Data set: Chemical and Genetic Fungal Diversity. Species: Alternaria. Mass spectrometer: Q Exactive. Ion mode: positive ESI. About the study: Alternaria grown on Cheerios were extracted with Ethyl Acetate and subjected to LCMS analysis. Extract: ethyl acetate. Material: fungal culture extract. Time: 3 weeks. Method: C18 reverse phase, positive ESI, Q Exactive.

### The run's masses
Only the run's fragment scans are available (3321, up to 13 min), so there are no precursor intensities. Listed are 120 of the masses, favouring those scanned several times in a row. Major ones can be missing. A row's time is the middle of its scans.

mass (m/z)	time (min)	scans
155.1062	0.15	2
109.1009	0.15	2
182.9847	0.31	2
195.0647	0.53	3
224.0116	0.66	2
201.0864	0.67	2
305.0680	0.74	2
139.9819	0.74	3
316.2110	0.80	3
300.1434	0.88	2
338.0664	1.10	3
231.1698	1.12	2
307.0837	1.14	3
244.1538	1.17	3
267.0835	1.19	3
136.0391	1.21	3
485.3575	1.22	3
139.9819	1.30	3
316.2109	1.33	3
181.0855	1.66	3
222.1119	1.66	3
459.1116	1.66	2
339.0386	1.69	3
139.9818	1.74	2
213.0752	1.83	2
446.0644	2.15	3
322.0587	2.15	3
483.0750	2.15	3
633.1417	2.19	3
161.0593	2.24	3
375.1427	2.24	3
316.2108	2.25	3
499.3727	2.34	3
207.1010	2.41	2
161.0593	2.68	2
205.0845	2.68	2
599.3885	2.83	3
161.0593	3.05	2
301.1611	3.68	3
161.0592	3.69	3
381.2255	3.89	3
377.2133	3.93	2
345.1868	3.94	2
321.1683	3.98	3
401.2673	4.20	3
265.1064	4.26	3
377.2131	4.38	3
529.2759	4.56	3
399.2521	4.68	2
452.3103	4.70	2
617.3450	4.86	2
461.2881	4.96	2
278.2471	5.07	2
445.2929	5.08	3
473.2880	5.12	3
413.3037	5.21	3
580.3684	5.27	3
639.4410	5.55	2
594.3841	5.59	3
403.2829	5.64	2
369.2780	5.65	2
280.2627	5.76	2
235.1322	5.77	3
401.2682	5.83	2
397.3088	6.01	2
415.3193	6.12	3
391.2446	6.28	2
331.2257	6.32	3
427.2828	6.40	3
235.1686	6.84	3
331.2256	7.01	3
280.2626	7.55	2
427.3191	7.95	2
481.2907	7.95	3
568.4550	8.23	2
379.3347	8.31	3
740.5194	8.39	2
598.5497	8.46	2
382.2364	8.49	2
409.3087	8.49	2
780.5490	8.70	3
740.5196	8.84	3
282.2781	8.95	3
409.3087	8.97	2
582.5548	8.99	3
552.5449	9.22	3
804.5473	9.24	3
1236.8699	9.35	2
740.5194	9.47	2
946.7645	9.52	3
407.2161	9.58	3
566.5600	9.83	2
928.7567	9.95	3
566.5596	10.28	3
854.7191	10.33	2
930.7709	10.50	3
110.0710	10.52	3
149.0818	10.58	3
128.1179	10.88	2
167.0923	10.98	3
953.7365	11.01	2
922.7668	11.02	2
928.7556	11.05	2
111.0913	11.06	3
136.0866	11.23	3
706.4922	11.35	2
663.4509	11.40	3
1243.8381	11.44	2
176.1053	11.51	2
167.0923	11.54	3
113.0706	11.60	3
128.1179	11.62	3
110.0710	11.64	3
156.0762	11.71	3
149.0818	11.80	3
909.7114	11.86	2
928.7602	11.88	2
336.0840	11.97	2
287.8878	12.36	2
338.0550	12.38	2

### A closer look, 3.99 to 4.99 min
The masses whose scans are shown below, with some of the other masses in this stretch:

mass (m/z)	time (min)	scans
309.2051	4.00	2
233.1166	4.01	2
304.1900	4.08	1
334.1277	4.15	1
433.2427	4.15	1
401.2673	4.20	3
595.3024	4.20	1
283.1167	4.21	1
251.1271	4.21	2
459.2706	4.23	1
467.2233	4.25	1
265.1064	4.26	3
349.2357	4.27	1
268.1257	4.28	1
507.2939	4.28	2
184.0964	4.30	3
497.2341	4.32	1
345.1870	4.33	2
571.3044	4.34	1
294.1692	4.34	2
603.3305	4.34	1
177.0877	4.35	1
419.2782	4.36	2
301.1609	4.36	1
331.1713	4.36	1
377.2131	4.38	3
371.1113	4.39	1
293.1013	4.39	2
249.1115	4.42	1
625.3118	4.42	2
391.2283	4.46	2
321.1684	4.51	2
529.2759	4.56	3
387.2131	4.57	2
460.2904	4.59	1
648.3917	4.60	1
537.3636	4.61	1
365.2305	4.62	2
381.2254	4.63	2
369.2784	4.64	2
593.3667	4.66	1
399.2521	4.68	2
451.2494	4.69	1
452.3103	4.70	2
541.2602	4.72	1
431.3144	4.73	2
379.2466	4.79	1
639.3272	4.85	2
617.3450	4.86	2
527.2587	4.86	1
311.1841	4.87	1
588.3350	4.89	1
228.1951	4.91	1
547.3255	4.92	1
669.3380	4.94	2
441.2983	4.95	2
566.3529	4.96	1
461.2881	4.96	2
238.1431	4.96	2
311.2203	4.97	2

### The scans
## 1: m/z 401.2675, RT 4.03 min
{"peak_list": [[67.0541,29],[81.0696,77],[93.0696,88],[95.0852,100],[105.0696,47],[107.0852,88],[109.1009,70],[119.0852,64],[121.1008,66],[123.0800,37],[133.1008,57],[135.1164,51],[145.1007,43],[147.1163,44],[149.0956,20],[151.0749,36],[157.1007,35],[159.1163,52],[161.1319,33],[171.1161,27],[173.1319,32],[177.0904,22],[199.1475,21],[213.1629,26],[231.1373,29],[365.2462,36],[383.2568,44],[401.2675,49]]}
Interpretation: Ion formula C25H37O4+; adduct and structure open. Confidence 1.00.

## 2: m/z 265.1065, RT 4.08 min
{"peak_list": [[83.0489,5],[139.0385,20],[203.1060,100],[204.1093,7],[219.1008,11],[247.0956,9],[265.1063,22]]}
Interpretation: Ion formula C14H17O5+; adduct and structure open. Confidence 1.00.

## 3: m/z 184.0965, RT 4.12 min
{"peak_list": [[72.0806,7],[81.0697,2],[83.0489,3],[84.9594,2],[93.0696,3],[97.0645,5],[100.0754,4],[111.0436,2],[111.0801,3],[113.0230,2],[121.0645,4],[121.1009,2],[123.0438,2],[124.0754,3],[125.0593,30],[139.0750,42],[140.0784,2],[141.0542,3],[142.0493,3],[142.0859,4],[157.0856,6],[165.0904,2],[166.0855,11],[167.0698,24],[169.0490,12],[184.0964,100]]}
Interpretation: C9H14NO3+; most likely C9H13NO3 as [M+H]+. No structure assigned. Confidence 0.91.
Chance of each structure for C9H13NO3 [M+H]+: 3-Aipta, CC(=O)C1=C(O)C(C(C)C)NC1=O (0.15); not listed (0.85)

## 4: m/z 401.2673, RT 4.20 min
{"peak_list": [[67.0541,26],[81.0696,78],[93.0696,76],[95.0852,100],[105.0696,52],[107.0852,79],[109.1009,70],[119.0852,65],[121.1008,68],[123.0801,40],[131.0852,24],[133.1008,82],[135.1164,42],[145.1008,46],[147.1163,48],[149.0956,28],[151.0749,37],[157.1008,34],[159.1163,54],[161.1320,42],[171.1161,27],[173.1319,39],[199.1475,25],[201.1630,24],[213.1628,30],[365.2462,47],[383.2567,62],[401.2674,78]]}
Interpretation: Ion formula C25H37O4+; adduct and structure open. Confidence 1.00.

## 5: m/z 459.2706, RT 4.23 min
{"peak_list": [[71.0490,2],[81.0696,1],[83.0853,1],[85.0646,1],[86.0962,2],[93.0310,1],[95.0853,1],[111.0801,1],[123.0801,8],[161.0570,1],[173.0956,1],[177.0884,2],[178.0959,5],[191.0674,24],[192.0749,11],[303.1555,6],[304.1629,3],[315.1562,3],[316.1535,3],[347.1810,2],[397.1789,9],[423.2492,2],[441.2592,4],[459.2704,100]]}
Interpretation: C25H40NaO6+; most likely C25H40O6 as [M+Na]+. No structure assigned. Confidence 0.98.

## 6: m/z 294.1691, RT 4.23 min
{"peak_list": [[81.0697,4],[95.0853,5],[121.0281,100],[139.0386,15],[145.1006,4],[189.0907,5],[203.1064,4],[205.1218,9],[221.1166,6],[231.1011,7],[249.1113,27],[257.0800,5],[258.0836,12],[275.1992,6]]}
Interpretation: Ion formula C16H24NO4+; adduct and structure open. Confidence 0.99.

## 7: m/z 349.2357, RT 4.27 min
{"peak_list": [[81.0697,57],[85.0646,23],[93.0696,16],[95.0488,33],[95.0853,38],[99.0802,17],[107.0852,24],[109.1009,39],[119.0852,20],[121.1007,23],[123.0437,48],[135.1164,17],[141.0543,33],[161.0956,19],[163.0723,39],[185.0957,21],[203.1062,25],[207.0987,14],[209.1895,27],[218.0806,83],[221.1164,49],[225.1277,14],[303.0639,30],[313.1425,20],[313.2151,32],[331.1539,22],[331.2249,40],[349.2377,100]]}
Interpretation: Mass differences fit H2O to 331.2249, 2 H2O to 313.2151. C21H33O4+; most likely C21H32O4 as [M+H]+. No structure assigned. Confidence 0.77.

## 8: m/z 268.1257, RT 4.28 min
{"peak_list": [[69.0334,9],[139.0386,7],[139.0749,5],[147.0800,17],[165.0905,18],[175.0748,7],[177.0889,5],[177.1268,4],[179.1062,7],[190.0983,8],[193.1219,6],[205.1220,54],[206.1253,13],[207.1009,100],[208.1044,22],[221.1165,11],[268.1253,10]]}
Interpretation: By mass alone: 69.0334 C4H5O+. Formula: undetermined. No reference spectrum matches.

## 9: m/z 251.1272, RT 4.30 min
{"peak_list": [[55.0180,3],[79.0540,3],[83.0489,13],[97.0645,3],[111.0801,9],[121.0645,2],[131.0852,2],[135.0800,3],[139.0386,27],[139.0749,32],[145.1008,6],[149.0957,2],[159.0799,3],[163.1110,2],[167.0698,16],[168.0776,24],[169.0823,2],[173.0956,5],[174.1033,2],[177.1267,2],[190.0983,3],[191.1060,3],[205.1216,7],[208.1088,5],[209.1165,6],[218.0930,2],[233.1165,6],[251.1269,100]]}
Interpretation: C14H19O4+; most likely C14H18O4 as [M+H]+. No structure assigned. Confidence 0.97.

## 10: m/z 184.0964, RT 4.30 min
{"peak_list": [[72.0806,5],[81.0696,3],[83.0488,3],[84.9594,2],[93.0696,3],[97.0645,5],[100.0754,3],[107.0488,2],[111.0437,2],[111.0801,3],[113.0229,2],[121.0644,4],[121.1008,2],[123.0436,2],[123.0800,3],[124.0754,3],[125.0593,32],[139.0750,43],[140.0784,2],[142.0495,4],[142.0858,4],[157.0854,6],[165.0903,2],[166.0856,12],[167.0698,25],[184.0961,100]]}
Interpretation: C9H14NO3+; most likely C9H13NO3 as [M+H]+. No structure assigned. Confidence 0.91.
Chance of each structure for C9H13NO3 [M+H]+: 3-Aipta, CC(=O)C1=C(O)C(C(C)C)NC1=O (0.15); not listed (0.85)

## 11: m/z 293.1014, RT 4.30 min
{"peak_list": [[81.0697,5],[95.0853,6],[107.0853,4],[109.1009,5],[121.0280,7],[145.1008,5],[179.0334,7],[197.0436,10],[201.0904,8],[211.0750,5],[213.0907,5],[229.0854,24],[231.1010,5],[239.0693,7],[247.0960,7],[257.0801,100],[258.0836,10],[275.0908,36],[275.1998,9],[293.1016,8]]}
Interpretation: Formula C15H16O6, ion [M+H]+. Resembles Altenuene (COc1cc(O)c2c(c1)C1=CC(O)C(O)CC1(C)OC2=O) but not peak for peak; possibly an isomer. Class: Benzopyrans.

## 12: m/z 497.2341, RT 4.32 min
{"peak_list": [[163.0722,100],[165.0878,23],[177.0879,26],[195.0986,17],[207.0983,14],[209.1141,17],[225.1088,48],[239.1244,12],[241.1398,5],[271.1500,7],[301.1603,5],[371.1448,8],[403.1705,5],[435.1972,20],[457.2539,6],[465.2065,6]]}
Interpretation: Ion formula probably C23H38NaO10+. This ion alone may not settle the call. Confidence 0.65.

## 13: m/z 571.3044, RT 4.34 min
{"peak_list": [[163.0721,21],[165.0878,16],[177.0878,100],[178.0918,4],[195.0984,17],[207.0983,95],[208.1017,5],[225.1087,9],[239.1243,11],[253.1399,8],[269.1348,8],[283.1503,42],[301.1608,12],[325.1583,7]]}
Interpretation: Formula candidates: C31H48NaO6S+, score 0.08. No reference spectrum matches.

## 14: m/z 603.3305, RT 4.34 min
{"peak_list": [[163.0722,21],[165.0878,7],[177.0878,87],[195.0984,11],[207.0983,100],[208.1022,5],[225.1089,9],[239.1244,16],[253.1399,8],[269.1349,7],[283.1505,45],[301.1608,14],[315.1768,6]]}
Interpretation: Formula: undetermined. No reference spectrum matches.

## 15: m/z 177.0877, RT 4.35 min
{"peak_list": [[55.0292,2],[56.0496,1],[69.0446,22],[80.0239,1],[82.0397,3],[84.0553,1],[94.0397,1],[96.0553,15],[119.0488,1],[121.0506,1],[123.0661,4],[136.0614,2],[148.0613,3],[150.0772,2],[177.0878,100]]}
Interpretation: Mass differences fit HCN to 150.0772. C7H9N6+; most likely C7H8N6 as [M+H]+. No structure assigned. Confidence 0.75.

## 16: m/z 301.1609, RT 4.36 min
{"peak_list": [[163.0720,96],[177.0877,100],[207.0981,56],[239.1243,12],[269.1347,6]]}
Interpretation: C11H21N6O4+; most likely C11H20N6O4 as [M+H]+. No structure assigned. Confidence 0.91.
Chance of each structure: COCNc1nc(N(CO)COC)nc(N(CO)COC)n1 as [M+H-H2O]+ (0.18); COCNc1nc(NC(C)=O)nc(N(COC)COC)n1 as [M+H]+ (0.07); COCN(CO)c1nc(NCO)nc(N(COC)COC)n1 as [M+H-H2O]+ (0.06); COCNc1nc(N(C)COC)nc(N(C=O)COC)n1 as [M+H]+ (0.04); not listed (0.65)

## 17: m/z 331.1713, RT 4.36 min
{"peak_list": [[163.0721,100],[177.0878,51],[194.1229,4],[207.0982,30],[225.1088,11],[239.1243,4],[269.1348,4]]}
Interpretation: Ion formula probably C12H23N6O5+. Confidence 0.78.
Chance of each structure: COCN(COC)c1nc(NC=O)nc(N(COC)COC)n1 as [M+H]+ (0.08); COCN(CO)c1nc(N(CO)COC)nc(N(CO)COC)n1 as [M+H-H2O]+ (0.06); COCN(CO)c1nc(N(CO)CO)nc(N(COC)COC)n1 as [M+H-H2O]+ (0.03); not listed (0.83)

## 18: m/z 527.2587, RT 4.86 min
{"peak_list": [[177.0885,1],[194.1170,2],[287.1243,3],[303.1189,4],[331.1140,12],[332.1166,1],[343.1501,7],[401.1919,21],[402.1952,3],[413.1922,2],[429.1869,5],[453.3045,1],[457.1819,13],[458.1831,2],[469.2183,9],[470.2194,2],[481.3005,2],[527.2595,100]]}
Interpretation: Ion formula probably C28H40NaO8+. Confidence 0.68.

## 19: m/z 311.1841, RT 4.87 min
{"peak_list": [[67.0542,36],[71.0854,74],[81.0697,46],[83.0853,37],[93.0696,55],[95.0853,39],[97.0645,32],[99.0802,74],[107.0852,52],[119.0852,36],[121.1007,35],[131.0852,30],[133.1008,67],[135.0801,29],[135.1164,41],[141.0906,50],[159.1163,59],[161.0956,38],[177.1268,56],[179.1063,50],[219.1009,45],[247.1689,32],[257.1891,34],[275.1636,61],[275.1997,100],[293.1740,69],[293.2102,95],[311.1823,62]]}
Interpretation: Mass differences fit H2O to 293.1740, 2 H2O to 275.1636, CH2O2 + H2O to 247.1689. By mass alone: 159.1163 C12H15+, 133.1008 C10H13+, 99.0802 C6H11O+, 93.0696 C7H9+, 71.0854 C5H11+. Formula: undetermined. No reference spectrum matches.

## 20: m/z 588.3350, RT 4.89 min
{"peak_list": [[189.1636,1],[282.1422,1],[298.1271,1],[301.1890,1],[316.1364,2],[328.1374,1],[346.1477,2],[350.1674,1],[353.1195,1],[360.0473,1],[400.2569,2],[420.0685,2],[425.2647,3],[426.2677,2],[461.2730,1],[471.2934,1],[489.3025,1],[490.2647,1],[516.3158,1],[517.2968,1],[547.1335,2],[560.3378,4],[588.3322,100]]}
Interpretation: C28H47N5NaO7+; most likely C28H47N5O7 as [M+Na]+. No structure assigned. Confidence 0.97. Class: Peptidomimetics.

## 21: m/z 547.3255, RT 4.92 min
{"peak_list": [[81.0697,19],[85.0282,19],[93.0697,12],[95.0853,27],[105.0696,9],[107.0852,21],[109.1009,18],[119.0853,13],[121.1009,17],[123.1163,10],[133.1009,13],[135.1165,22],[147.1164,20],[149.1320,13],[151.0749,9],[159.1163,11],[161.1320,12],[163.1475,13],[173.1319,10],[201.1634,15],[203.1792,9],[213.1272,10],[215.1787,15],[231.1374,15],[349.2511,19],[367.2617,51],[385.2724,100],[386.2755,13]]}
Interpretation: Mass differences fit C6H10O5 to 385.2724, C6H12O6 to 367.2617. C31H47O8+; most likely C31H46O8 as [M+H]+. No structure assigned. Confidence 0.85.

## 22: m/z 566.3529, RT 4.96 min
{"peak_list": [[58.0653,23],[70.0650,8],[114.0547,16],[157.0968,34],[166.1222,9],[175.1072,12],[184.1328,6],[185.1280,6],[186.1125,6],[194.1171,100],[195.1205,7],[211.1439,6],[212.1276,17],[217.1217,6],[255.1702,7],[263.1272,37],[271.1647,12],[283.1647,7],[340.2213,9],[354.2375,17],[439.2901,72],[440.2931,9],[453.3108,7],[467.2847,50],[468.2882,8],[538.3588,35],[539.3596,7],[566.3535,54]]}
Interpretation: Appears at about the same time as scan 20, and together they fit one molecule, C28H47N5O7, as [M+Na]+ there and [M+H]+ here. Mass differences fit CO to 538.3588. [M+H]+ of C28H47N5O7; a weak lead is CCC1OC(=O)CCNC(=O)C(C)N(C)C(=O)C(C(C)C)N(C)C(=O)C(C(C)CC)NC(=O)C2CCCN2C1=O or something close to it. Confidence 0.52. Class: Peptidomimetics.

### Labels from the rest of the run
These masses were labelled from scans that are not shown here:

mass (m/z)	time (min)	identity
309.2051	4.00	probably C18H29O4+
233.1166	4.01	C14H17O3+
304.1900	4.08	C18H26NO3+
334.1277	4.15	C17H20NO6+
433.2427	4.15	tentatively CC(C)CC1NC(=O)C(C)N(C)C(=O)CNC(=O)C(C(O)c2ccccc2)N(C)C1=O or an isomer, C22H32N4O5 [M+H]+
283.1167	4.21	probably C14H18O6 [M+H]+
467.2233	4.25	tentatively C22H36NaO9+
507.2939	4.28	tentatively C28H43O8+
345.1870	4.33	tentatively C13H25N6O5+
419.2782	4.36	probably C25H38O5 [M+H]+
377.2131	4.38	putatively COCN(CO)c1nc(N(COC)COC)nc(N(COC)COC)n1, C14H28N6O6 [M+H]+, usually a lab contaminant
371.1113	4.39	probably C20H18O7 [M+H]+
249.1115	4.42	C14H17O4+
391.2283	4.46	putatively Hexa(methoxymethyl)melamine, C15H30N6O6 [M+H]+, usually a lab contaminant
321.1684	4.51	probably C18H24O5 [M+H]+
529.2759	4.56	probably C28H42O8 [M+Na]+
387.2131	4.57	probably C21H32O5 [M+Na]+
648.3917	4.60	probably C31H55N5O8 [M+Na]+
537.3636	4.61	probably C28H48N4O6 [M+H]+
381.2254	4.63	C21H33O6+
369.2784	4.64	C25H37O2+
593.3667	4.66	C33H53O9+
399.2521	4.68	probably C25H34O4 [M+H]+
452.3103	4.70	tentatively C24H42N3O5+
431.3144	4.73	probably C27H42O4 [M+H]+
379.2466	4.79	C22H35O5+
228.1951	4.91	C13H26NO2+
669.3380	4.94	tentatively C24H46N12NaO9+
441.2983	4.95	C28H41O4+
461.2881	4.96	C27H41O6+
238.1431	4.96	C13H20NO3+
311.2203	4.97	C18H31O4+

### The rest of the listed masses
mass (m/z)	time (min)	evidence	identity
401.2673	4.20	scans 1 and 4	C25H37O4+
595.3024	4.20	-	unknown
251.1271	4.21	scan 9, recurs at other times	probably C14H18O4 [M+H]+ (perhaps background, or a peak's tail)
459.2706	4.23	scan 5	probably C25H40O6 [M+Na]+
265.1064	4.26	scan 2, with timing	probably [M+H-H2O]+ of the molecule that gives 283.1167 (C14H18O6)
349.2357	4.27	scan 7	probably C21H32O4 [M+H]+
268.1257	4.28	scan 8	unknown
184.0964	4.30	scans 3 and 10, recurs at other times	probably C9H13NO3 [M+H]+ (perhaps background, or a peak's tail)
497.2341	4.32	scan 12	tentatively C23H38NaO10+
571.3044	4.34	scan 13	unknown
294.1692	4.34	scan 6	C16H24NO4+
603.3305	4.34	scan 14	unknown
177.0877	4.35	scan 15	probably C7H8N6 [M+H]+
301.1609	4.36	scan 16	probably C11H20N6O4 [M+H]+
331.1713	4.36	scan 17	tentatively C12H23N6O5+
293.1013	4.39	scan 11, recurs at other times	tentatively Altenuene or an isomer, C15H16O6 [M+H]+ (perhaps background, or a peak's tail)
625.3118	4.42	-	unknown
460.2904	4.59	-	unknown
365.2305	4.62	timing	probably [M+H]+ of the molecule that gives 387.2131 (C21H32O5)
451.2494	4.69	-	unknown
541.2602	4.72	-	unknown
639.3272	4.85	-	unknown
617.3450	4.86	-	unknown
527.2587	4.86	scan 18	tentatively C28H40NaO8+
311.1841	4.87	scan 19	unknown
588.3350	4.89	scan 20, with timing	probably [M+Na]+ of the molecule that gives 566.3529 (C28H47N5O7)
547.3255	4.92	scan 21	probably C31H46O8 [M+H]+
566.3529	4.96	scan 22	tentatively CCC1OC(=O)CCNC(=O)C(C)N(C)C(=O)C(C(C)C)N(C)C(=O)C(C(C)CC)NC(=O)C2CCCN2C1=O or an isomer, C28H47N5O7 [M+H]+

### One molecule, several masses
- At 4.21 min, 2 masses probably come from one molecule, C14H18O6: 283.1167 [M+H]+ and 265.1064 [M+H-H2O]+.
- At 4.57 min, 2 masses probably come from one molecule, C21H32O5: 387.2131 [M+Na]+ and 365.2305 [M+H]+.
- At 4.96 min, 2 masses probably come from one molecule, tentatively CCC1OC(=O)CCNC(=O)C(C)N(C)C(=O)C(C(C)C)N(C)C(=O)C(C(C)CC)NC(=O)C2CCCN2C1=O or an isomer (C28H47N5O7): 566.3529 [M+H]+ and 588.3350 [M+Na]+.